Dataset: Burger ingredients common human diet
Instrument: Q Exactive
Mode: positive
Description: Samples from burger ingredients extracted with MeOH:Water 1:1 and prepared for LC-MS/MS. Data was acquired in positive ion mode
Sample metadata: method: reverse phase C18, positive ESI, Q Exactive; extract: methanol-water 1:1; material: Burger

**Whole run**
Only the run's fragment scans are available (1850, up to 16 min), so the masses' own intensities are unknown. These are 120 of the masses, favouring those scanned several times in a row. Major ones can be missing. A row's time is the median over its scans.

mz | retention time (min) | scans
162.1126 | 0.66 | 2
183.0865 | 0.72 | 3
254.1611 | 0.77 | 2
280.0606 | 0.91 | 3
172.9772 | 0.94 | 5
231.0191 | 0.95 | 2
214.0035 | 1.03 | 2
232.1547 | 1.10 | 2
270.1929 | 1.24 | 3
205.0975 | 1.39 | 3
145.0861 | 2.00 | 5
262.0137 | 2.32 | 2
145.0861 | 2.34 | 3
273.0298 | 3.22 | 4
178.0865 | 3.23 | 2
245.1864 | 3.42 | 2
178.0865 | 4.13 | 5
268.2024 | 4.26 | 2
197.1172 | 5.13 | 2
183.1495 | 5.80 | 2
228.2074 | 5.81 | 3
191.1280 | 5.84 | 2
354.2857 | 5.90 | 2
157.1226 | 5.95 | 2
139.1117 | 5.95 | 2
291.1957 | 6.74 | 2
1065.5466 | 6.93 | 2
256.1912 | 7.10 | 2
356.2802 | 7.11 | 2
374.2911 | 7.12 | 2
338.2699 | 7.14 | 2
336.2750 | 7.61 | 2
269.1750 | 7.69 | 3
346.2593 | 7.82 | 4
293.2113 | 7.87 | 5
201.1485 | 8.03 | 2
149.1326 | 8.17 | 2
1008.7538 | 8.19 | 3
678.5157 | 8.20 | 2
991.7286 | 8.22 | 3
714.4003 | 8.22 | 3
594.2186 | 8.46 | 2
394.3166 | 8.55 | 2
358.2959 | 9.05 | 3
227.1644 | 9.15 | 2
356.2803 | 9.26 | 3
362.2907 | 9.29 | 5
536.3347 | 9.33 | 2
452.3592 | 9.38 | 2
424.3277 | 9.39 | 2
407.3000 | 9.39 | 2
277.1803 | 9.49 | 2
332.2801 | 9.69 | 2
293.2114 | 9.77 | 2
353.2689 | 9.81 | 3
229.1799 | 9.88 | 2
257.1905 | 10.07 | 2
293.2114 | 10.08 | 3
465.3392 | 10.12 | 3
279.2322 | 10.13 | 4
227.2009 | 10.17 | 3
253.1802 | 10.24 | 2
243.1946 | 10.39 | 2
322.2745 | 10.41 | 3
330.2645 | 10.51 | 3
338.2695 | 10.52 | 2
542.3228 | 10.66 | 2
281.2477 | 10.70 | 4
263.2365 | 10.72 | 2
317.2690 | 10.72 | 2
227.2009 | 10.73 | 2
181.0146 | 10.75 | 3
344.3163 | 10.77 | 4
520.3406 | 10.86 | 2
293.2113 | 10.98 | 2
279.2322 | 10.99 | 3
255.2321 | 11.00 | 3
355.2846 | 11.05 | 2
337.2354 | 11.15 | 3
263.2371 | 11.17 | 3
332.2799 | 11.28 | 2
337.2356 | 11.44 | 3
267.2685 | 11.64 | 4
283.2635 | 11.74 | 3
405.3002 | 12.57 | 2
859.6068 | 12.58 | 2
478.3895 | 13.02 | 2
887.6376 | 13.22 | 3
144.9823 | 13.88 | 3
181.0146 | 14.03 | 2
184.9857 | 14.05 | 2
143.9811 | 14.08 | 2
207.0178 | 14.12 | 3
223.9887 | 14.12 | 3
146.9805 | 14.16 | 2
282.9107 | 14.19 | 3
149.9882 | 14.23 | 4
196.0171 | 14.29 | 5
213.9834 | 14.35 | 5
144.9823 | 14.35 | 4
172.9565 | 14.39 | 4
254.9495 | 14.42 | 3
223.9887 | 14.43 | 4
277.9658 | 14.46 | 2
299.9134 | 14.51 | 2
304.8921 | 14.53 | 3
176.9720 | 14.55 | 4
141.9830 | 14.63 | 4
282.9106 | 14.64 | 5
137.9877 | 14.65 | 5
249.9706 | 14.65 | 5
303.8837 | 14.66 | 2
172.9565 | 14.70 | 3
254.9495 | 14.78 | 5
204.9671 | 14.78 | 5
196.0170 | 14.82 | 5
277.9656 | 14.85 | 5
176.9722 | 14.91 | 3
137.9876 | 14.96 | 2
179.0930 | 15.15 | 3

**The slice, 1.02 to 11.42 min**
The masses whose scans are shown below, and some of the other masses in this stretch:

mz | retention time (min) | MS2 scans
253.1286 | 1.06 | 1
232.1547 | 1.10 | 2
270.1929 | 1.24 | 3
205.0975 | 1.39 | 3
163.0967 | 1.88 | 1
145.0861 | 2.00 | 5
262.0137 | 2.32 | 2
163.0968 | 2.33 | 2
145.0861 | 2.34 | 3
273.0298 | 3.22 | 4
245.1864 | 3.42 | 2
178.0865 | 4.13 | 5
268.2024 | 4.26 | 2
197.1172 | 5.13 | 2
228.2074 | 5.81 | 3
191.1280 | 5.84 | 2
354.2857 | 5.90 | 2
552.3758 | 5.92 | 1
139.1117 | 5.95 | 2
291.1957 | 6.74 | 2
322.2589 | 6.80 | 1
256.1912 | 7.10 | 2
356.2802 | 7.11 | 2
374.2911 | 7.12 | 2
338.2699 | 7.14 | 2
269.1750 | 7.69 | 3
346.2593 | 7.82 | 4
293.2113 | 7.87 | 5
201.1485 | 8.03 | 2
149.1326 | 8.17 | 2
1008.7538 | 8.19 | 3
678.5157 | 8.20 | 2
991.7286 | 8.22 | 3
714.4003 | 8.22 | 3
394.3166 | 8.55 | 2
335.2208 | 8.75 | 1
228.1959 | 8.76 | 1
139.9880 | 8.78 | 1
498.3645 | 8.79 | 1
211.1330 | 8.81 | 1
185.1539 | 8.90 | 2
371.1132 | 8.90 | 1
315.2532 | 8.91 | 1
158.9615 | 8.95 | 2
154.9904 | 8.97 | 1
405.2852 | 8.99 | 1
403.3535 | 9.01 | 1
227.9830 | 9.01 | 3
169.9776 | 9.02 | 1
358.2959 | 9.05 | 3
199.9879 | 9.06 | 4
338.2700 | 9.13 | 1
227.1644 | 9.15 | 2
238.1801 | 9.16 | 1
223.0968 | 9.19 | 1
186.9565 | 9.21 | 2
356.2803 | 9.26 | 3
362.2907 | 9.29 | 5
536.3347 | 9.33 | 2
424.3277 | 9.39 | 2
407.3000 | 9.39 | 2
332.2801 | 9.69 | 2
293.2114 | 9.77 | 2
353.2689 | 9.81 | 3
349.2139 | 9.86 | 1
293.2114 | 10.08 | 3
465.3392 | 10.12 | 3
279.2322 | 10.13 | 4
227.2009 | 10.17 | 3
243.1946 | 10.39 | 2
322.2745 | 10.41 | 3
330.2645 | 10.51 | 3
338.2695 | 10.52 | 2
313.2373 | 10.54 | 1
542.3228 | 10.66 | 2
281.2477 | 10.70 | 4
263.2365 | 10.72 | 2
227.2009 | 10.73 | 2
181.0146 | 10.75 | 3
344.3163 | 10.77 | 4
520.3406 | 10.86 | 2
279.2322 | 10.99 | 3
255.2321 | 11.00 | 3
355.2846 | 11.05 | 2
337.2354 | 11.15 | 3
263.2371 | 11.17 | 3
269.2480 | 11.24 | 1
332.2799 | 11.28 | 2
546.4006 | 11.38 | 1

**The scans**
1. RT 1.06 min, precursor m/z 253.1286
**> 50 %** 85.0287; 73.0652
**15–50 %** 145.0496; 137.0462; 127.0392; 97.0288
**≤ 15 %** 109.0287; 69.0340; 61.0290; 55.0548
Ion C10H21O7+, likely [M+H]+ of C10H20O7; structure open.
Assigned peaks:
m/z 55.0548 C4H7+
m/z 61.0290 C2H5O2+
m/z 69.0340 C4H5O+
m/z 73.0652 C4H9O+
m/z 85.0287 C4H5O2+
m/z 97.0288 C5H5O2+
m/z 109.0287 C6H5O2+
m/z 127.0392 C6H7O3+

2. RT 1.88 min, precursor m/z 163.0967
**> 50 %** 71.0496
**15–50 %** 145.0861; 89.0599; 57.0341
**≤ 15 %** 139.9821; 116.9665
The ion is C7H15O4+. Likely class: Glycerolipids.
Assigned peaks:
m/z 57.0341 C3H5O+
m/z 71.0496 C4H7O+
m/z 89.0599 C4H9O2+
m/z 145.0861 C7H13O3+

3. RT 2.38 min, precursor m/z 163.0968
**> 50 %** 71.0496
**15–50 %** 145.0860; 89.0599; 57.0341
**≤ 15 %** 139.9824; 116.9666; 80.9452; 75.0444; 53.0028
The ion is C7H15O4+. Likely class: Glycerolipids.
Assigned peaks:
m/z 57.0341 C3H5O+
m/z 71.0496 C4H7O+
m/z 89.0599 C4H9O2+
m/z 145.0860 C7H13O3+

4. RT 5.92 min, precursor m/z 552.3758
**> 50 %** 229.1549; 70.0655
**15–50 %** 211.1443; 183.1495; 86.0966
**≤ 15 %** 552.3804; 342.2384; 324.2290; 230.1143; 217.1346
Ion C28H50N5O6+, likely [M+H]+ of C28H49N5O6; structure open. Likely class: Carboxylic acids and derivatives.
Possible structures for C28H49N5O6 [M+H]+ (probability):
CC(C)CC(N)C(=O)N1CCCC1C(=O)NC(CC(C)C)C(=O)N1CCCC1C(=O)NC(CC(C)C)C(=O)O: 0.23
CCC(C)C(N)C(=O)N1CCCC1C(=O)NC(C(=O)N1CCCC1C(=O)NC(C(=O)O)C(C)CC)C(C)CC (in silico): 0.08
something else: 0.69
Assigned peaks:
m/z 70.0655 C4H8N+
m/z 86.0966 C5H12N+
m/z 183.1495 C10H19N2O+
m/z 211.1443 C11H19N2O2+
m/z 229.1549 C11H21N2O3+
m/z 230.1143 C9H16N3O4+
m/z 324.2290 C17H30N3O3+
m/z 342.2384 C17H32N3O4+
m/z 552.3804 precursor

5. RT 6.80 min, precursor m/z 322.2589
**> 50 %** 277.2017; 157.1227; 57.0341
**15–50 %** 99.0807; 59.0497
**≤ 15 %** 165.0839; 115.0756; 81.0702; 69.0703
The ion is best explained as C16H36NO5+.
Assigned peaks:
m/z 57.0341 C3H5O+
m/z 59.0497 C3H7O+
m/z 69.0703 C5H9+
m/z 81.0702 C6H9+
m/z 99.0807 C6H11O+
m/z 115.0756 C6H11O2+
m/z 157.1227 C9H17O2+
m/z 277.2017 C14H29O5+

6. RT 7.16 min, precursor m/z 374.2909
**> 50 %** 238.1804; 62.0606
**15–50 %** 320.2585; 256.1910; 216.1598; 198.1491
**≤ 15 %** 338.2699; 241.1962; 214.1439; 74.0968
Ion C20H40NO5+, likely [M+H]+ of C20H39NO5; structure open.
Assigned peaks:
m/z 62.0606 C2H8NO+
m/z 74.0968 C4H12N+
m/z 198.1491 C11H20NO2+
m/z 214.1439 C11H20NO3+
m/z 216.1598 C11H22NO3+
m/z 241.1962 C18H25+
m/z 256.1910 C14H26NO3+
m/z 320.2585 C20H34NO2+
m/z 338.2699 C20H36NO3+

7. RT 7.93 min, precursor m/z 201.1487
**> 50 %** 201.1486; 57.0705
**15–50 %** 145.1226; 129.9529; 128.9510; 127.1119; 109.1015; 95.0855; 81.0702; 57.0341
The ion is C11H21O3+.
Assigned peaks:
m/z 57.0341 C3H5O+
m/z 57.0705 C4H9+
m/z 81.0702 C6H9+
m/z 95.0855 C7H11+
m/z 109.1015 C8H13+
m/z 127.1119 C8H15O+
m/z 145.1226 C8H17O2+
m/z 201.1486 precursor

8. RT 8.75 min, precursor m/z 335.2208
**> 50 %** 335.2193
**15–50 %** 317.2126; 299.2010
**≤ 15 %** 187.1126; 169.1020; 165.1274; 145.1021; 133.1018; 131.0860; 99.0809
Precursor loses 2 H2O to 299.2010. Low-mass fragments fit 165.1274 C11H17O+, 133.1018 C10H13+, 131.0860 C10H11+, 99.0809 C6H11O+. Formula: undetermined. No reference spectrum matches. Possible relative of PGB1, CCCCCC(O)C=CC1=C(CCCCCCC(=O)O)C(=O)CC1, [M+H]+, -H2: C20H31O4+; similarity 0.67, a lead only.

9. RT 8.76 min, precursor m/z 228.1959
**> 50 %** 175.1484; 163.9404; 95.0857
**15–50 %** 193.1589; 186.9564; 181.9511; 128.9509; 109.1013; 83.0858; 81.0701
The ion is C13H26NO2+.
Assigned peaks:
m/z 81.0701 C6H9+
m/z 83.0858 C6H11+
m/z 95.0857 C7H11+
m/z 109.1013 C8H13+
m/z 175.1484 C13H19+
m/z 193.1589 C13H21O+

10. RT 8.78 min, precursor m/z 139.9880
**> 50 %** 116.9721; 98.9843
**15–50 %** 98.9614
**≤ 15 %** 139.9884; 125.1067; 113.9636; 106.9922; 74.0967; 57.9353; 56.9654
Reads as inorganic or metal-containing ion.

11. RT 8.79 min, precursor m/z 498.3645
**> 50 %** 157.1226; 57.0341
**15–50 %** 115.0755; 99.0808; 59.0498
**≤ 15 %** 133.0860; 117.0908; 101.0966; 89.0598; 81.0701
Ion C24H52NO9+, likely [M+NH4]+ of C24H48O9; structure open.
Possible structures for C24H48O9 [M+NH4]+ (probability):
C=CCOCC(C)OCC(C)OCC(C)OCC(C)OCC(C)OCCOCCOCCO (in silico): 0.17
something else: 0.83
Assigned peaks:
m/z 57.0341 C3H5O+
m/z 59.0498 C3H7O+
m/z 81.0701 C6H9+
m/z 89.0598 C4H9O2+
m/z 99.0808 C6H11O+
m/z 101.0966 C6H13O+
m/z 115.0755 C6H11O2+
m/z 117.0908 C6H13O2+
m/z 133.0860 C6H13O3+
m/z 157.1226 C9H17O2+

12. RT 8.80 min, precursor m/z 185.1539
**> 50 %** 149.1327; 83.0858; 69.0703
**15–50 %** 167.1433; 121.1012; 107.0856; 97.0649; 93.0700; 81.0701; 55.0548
Likely delta-Undecalactone, CCCCCCC1CCCC(=O)O1 or a close isomer (C11H20O2, [M+H]+).
Possible structures (probability):
delta-Undecalactone, CCCCCCC1CCCC(=O)O1 as [M+H]+: 0.31
11-hydroxyundecanoic acid, O=C(O)CCCCCCCCCCO as [M+H-H2O]+: 0.06
CCCCCCC1(C)CCC(=O)O1 as [M+H]+: 0.04
something else: 0.59
Assigned peaks:
m/z 55.0548 C4H7+
m/z 69.0703 C5H9+
m/z 81.0701 C6H9+
m/z 83.0858 C6H11+
m/z 93.0700 C7H9+
m/z 97.0649 C6H9O+
m/z 107.0856 C8H11+
m/z 121.1012 C9H13+
m/z 149.1327 C11H17+
m/z 167.1433 C11H19O+

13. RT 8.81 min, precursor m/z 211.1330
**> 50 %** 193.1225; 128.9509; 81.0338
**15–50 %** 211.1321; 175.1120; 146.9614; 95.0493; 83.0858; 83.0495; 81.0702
Ion C12H19O3+, likely [M+H]+ of C12H18O3; structure open.
Possible structures for C12H18O3 [M+H]+ (probability):
2-furan-octanoic acid, O=C(O)CCCCCCCc1ccco1: 0.38
something else: 0.62
Assigned peaks:
m/z 81.0338 C5H5O+
m/z 81.0702 C6H9+
m/z 83.0495 C5H7O+
m/z 83.0858 C6H11+
m/z 95.0493 C6H7O+
m/z 175.1120 C12H15O+
m/z 193.1225 C12H17O2+
m/z 211.1321 precursor

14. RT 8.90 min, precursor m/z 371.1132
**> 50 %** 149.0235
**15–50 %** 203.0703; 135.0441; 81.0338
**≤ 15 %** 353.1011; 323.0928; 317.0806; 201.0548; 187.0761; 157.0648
Ion C20H19O7+, likely [M+H]+ of C20H18O7; structure open. Likely class: Furanoid lignans.
Possible structures for C20H18O7 [M+H]+ (probability):
Sesaminone, O=C(c1ccc2c(c1)OCO2)C1COC(c2ccc3c(c2)OCO3)C1CO: 0.15
4-Hydroxysesamin, OC1OC(c2ccc3c(c2)OCO3)C2COC(c3ccc4c(c3)OCO4)C12: 0.09
paulownin, OC12COC(c3ccc4c(c3)OCO4)C1COC2c1ccc2c(c1)OCO2: 0.07
OC1OCC2C(c3ccc4c(c3)OCO4)OC(c3ccc4c(c3)OCO4)C12: 0.03
OC1(c2ccc3c(c2)OCO3)OCC2C(c3ccc4c(c3)OCO4)OCC21 (in silico): 0.03
something else: 0.63
Assigned peaks:
m/z 81.0338 C5H5O+
m/z 135.0441 C8H7O2+
m/z 149.0235 C8H5O3+
m/z 157.0648 C11H9O+
m/z 187.0761 C12H11O2+
m/z 201.0548 C12H9O3+
m/z 203.0703 C12H11O3+
m/z 317.0806 C20H13O4+
m/z 323.0928 C19H15O5+

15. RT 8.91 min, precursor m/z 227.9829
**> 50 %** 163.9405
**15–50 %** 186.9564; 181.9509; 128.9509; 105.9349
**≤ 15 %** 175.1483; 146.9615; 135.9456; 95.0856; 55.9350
Reads as inorganic or metal-containing ion.

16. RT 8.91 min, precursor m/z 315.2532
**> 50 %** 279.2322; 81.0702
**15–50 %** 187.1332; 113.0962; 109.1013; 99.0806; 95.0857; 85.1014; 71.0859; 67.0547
Ion C18H35O4+, likely [M+H]+ of C18H34O4; structure open. Likely class: Fatty Acyls.
Assigned peaks:
m/z 67.0547 C5H7+
m/z 71.0859 C5H11+
m/z 81.0702 C6H9+
m/z 85.1014 C6H13+
m/z 95.0857 C7H11+
m/z 99.0806 C6H11O+
m/z 109.1013 C8H13+
m/z 113.0962 C7H13O+
m/z 187.1332 C10H19O3+
m/z 279.2322 C18H31O2+

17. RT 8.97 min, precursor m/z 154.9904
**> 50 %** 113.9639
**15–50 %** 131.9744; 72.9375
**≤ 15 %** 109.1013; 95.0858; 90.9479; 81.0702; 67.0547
Reads as inorganic or metal-containing ion.

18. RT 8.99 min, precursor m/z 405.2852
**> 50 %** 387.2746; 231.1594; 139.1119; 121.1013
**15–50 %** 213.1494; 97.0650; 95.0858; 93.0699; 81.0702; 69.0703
Ion C21H41O7+, likely [M+H]+ of C21H40O7; structure open.
Assigned peaks:
m/z 69.0703 C5H9+
m/z 81.0702 C6H9+
m/z 93.0699 C7H9+
m/z 95.0858 C7H11+
m/z 97.0650 C6H9O+
m/z 121.1013 C9H13+
m/z 139.1119 C9H15O+
m/z 213.1494 C12H21O3+
m/z 231.1594 C12H23O4+
m/z 387.2746 C21H39O6+

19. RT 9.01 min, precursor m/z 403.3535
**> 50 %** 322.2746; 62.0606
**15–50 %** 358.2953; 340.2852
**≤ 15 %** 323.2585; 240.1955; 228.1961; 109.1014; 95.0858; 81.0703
Ion formula probably C22H47N2O4+.
Assigned peaks:
m/z 62.0606 C2H8NO+
m/z 81.0703 C6H9+
m/z 95.0858 C7H11+
m/z 109.1014 C8H13+
m/z 228.1961 C13H26NO2+
m/z 322.2746 C20H36NO2+
m/z 340.2852 C20H38NO3+
m/z 358.2953 C20H40NO4+

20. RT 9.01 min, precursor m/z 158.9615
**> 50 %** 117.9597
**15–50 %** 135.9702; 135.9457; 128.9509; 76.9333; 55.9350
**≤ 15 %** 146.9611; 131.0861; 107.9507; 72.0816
Reads as salt cluster ion.

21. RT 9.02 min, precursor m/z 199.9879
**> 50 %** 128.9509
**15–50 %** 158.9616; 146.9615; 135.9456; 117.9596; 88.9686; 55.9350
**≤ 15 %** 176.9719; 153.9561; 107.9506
Reads as inorganic or metal-containing ion.

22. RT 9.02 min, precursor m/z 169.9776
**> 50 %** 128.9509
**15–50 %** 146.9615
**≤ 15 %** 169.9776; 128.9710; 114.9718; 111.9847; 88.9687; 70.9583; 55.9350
Reads as inorganic or metal-containing ion.

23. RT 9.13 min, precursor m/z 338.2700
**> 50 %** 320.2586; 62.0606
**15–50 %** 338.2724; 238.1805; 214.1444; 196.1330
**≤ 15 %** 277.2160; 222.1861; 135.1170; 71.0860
Tentatively the lipid NAE 18:3;O (C20H35NO3, [M+H]+).
Assigned peaks:
m/z 62.0606 C2H8NO+
m/z 71.0860 C5H11+
m/z 135.1170 C10H15+
m/z 196.1330 C11H18NO2+
m/z 214.1444 C11H20NO3+
m/z 222.1861 C14H24NO+
m/z 238.1805 C14H24NO2+
m/z 277.2160 C18H29O2+
m/z 320.2586 C20H34NO2+
m/z 338.2724 precursor

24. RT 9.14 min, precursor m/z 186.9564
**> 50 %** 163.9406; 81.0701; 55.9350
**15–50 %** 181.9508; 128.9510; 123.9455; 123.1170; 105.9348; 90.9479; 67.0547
Reads as inorganic or metal-containing ion.

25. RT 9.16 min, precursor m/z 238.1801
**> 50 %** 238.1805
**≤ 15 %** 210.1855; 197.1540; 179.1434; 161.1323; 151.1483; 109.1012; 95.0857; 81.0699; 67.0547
The ion is C14H24NO2+.
Assigned peaks:
m/z 67.0547 C5H7+
m/z 81.0699 C6H9+
m/z 95.0857 C7H11+
m/z 109.1012 C8H13+
m/z 151.1483 C11H19+
m/z 161.1323 C12H17+
m/z 179.1434 C12H19O+
m/z 197.1540 C12H21O2+
m/z 210.1855 C13H24NO+
m/z 238.1805 precursor

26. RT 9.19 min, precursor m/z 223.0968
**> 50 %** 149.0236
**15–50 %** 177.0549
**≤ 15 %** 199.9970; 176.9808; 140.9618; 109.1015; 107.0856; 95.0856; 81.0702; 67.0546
Best structure, with high confidence: Diethyl phthalate, CCOC(=O)c1ccccc1C(=O)OCC (C12H14O4, [M+H]+). Likely class: Benzene and substituted derivatives.
Possible structures for C12H14O4 [M+H]+ (probability):
Diethyl phthalate, CCOC(=O)c1ccccc1C(=O)OCC: 0.93
something else: 0.07
Assigned peaks:
m/z 81.0702 C6H9+
m/z 95.0856 C7H11+
m/z 149.0236 C8H5O3+
m/z 177.0549 C10H9O3+

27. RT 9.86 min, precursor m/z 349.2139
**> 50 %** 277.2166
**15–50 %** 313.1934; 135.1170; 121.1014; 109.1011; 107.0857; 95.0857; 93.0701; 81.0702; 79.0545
Ion C18H34ClO4+; neutral C18H33ClO4, RDBE 2; structure open.
Assigned peaks:
m/z 79.0545 C6H7+
m/z 81.0702 C6H9+
m/z 93.0701 C7H9+
m/z 95.0857 C7H11+
m/z 107.0857 C8H11+
m/z 109.1011 C8H13+
m/z 121.1014 C9H13+
m/z 135.1170 C10H15+
m/z 277.2166 C18H29O2+
m/z 313.1934 C18H30ClO2+

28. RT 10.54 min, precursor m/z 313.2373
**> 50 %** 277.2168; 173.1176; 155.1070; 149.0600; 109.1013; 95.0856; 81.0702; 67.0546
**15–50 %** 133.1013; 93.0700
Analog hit: FA 18:2;O | [M+H-H2O]+ | delta +34.0055 | +H2O2. Ion formula C18H33O4+. The formula is firmer than the structure.
Assigned peaks:
m/z 67.0546 C5H7+
m/z 81.0702 C6H9+
m/z 93.0700 C7H9+
m/z 95.0856 C7H11+
m/z 109.1013 C8H13+
m/z 133.1013 C10H13+
m/z 155.1070 C9H15O2+
m/z 173.1176 C9H17O3+
m/z 277.2168 C18H29O2+

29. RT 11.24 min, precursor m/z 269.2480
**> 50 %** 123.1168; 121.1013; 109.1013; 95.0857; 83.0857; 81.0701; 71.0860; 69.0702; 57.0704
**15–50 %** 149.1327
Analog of FA 18:1; mass difference -14.0157, -CH2. That gives C17H32O2 ([M+H]+). Suggests one CH2 fewer (demethylated form or lower homolog). The scaffold is a hypothesis.
Assigned peaks:
m/z 57.0704 C4H9+
m/z 69.0702 C5H9+
m/z 71.0860 C5H11+
m/z 81.0701 C6H9+
m/z 83.0857 C6H11+
m/z 95.0857 C7H11+
m/z 109.1013 C8H13+
m/z 121.1013 C9H13+
m/z 123.1168 C9H15+

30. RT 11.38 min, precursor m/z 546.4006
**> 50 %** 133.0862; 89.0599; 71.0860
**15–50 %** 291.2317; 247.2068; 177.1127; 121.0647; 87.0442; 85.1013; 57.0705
Ion C29H56NO8+, likely [M+NH4]+ of C29H52O8; structure open. Likely class: Phenol ethers.
Possible structures for C29H52O8 [M+NH4]+ (probability):
CCCCCCCCCc1ccc(OCCOCCOCCOCCOCCOCCOCCO)cc1: 0.49
CCCCCCC(C)(C)c1ccc(OCCOCCOCCOCCOCCOCCOCCO)cc1: 0.06
CCC(C)CCC(CC)c1ccc(OCCOCCOCCOCCOCCOCCOCCO)cc1: 0.05
CC(C)CCCCCCc1ccc(OCCOCCOCCOCCOCCOCCOCCO)cc1: 0.03
something else: 0.37
Assigned peaks:
m/z 57.0705 C4H9+
m/z 71.0860 C5H11+
m/z 85.1013 C6H13+
m/z 87.0442 C4H7O2+
m/z 121.0647 C8H9O+
m/z 247.2068 C17H27O+
m/z 291.2317 C19H31O2+

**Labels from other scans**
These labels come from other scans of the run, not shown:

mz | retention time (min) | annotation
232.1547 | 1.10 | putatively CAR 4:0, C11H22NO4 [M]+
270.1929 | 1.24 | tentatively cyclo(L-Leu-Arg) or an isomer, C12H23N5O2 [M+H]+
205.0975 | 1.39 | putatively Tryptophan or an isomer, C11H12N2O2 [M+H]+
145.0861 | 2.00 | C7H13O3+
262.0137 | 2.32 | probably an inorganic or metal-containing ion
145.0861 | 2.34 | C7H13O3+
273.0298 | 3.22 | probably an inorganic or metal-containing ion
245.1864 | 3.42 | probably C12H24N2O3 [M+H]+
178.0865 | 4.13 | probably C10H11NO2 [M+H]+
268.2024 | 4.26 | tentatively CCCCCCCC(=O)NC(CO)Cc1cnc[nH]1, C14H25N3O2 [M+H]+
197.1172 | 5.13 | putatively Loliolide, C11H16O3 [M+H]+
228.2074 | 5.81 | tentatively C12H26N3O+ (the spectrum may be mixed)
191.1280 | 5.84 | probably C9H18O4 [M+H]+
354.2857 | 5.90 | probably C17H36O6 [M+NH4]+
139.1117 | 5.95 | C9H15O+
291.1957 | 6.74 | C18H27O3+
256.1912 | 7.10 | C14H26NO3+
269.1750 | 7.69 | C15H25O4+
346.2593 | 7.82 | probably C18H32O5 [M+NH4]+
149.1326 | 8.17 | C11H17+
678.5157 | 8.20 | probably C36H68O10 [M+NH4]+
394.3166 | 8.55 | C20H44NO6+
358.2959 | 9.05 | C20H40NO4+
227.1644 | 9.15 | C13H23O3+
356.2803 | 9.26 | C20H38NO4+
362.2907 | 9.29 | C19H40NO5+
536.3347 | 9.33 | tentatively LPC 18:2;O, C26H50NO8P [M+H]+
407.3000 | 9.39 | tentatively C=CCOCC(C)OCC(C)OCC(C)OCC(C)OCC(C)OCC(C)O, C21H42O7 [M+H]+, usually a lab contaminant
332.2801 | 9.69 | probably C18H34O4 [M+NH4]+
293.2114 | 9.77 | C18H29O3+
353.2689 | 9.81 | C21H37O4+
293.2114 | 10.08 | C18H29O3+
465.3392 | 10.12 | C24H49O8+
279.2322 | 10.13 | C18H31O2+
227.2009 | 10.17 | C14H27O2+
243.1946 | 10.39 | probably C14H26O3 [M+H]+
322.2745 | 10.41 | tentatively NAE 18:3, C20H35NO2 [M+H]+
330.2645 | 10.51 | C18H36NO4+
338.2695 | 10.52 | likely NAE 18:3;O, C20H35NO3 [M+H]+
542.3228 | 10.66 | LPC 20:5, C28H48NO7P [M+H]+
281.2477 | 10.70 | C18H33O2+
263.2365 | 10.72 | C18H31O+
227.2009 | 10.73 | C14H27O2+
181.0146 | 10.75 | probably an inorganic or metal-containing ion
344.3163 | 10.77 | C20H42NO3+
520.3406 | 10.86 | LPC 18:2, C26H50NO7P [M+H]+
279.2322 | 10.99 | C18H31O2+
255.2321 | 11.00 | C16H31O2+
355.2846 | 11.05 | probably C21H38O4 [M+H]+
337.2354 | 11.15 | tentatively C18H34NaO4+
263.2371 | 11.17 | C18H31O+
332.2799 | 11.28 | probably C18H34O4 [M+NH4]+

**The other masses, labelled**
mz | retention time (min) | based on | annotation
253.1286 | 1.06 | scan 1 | probably C10H20O7 [M+H]+
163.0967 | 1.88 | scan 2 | C7H15O4+
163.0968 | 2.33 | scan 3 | C7H15O4+
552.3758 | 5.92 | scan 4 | probably C28H49N5O6 [M+H]+
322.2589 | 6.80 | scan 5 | C16H36NO5+
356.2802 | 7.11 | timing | probably [M+H-H2O]+ of the molecule that gives 374.2911 (C20H39NO5)
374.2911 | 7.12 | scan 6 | probably C20H39NO5 [M+H]+
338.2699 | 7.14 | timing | probably [M+H-2H2O]+ of the molecule that gives 374.2911 (C20H39NO5)
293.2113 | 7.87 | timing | probably [M+H-2H2O]+ of the molecule that gives 346.2593 (C18H32O5)
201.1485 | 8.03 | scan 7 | C11H21O3+
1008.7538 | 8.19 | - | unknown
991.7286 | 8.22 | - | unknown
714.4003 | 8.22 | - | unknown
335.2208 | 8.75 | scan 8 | unknown
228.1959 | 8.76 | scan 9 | C13H26NO2+
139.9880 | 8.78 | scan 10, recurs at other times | probably an inorganic or metal-containing ion (perhaps background, or a peak's tail)
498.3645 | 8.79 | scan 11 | probably C24H48O9 [M+NH4]+
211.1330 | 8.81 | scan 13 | probably C12H18O3 [M+H]+
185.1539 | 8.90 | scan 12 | likely delta-Undecalactone or an isomer, C11H20O2 [M+H]+
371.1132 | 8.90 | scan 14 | probably C20H18O7 [M+H]+
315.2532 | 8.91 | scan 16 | probably C18H34O4 [M+H]+
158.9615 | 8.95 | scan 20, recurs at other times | probably a salt cluster ion (perhaps background, or a peak's tail)
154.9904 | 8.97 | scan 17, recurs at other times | probably an inorganic or metal-containing ion (perhaps background, or a peak's tail)
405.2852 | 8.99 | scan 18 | probably C21H40O7 [M+H]+
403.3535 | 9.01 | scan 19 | tentatively C22H47N2O4+
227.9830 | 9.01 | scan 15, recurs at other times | probably an inorganic or metal-containing ion (perhaps background, or a peak's tail)
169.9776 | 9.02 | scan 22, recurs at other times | probably an inorganic or metal-containing ion (perhaps background, or a peak's tail)
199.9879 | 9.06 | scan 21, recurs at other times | probably an inorganic or metal-containing ion (perhaps background, or a peak's tail)
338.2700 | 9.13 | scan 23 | tentatively NAE 18:3;O, C20H35NO3 [M+H]+
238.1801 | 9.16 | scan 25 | C14H24NO2+
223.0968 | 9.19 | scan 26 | Diethyl phthalate, C12H14O4 [M+H]+, usually a lab contaminant
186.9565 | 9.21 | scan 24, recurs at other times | probably an inorganic or metal-containing ion (perhaps background, or a peak's tail)
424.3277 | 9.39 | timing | probably [M+NH4]+ of the molecule that gives 407.3000 (tentatively C=CCOCC(C)OCC(C)OCC(C)OCC(C)OCC(C)OCC(C)O), usually a lab contaminant
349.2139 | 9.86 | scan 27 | C18H34ClO4+
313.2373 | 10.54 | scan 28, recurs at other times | C18H33O4+ (perhaps background, or a peak's tail)
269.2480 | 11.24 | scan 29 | probably C17H32O2 [M+H]+
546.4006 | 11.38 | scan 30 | probably C29H52O8 [M+NH4]+

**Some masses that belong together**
- At 7.12 min, 3 masses probably come from one molecule, C20H39NO5: 374.2911 [M+H]+, 356.2802 [M+H-H2O]+ and 338.2699 [M+H-2H2O]+.
- At 7.82 min, 2 masses probably come from one molecule, C18H32O5: 346.2593 [M+NH4]+ and 293.2113 [M+H-2H2O]+.
- At 9.39 min, 2 masses probably come from one molecule, tentatively C=CCOCC(C)OCC(C)OCC(C)OCC(C)OCC(C)OCC(C)O (C21H42O7), usually a lab contaminant: 407.3000 [M+H]+ and 424.3277 [M+NH4]+.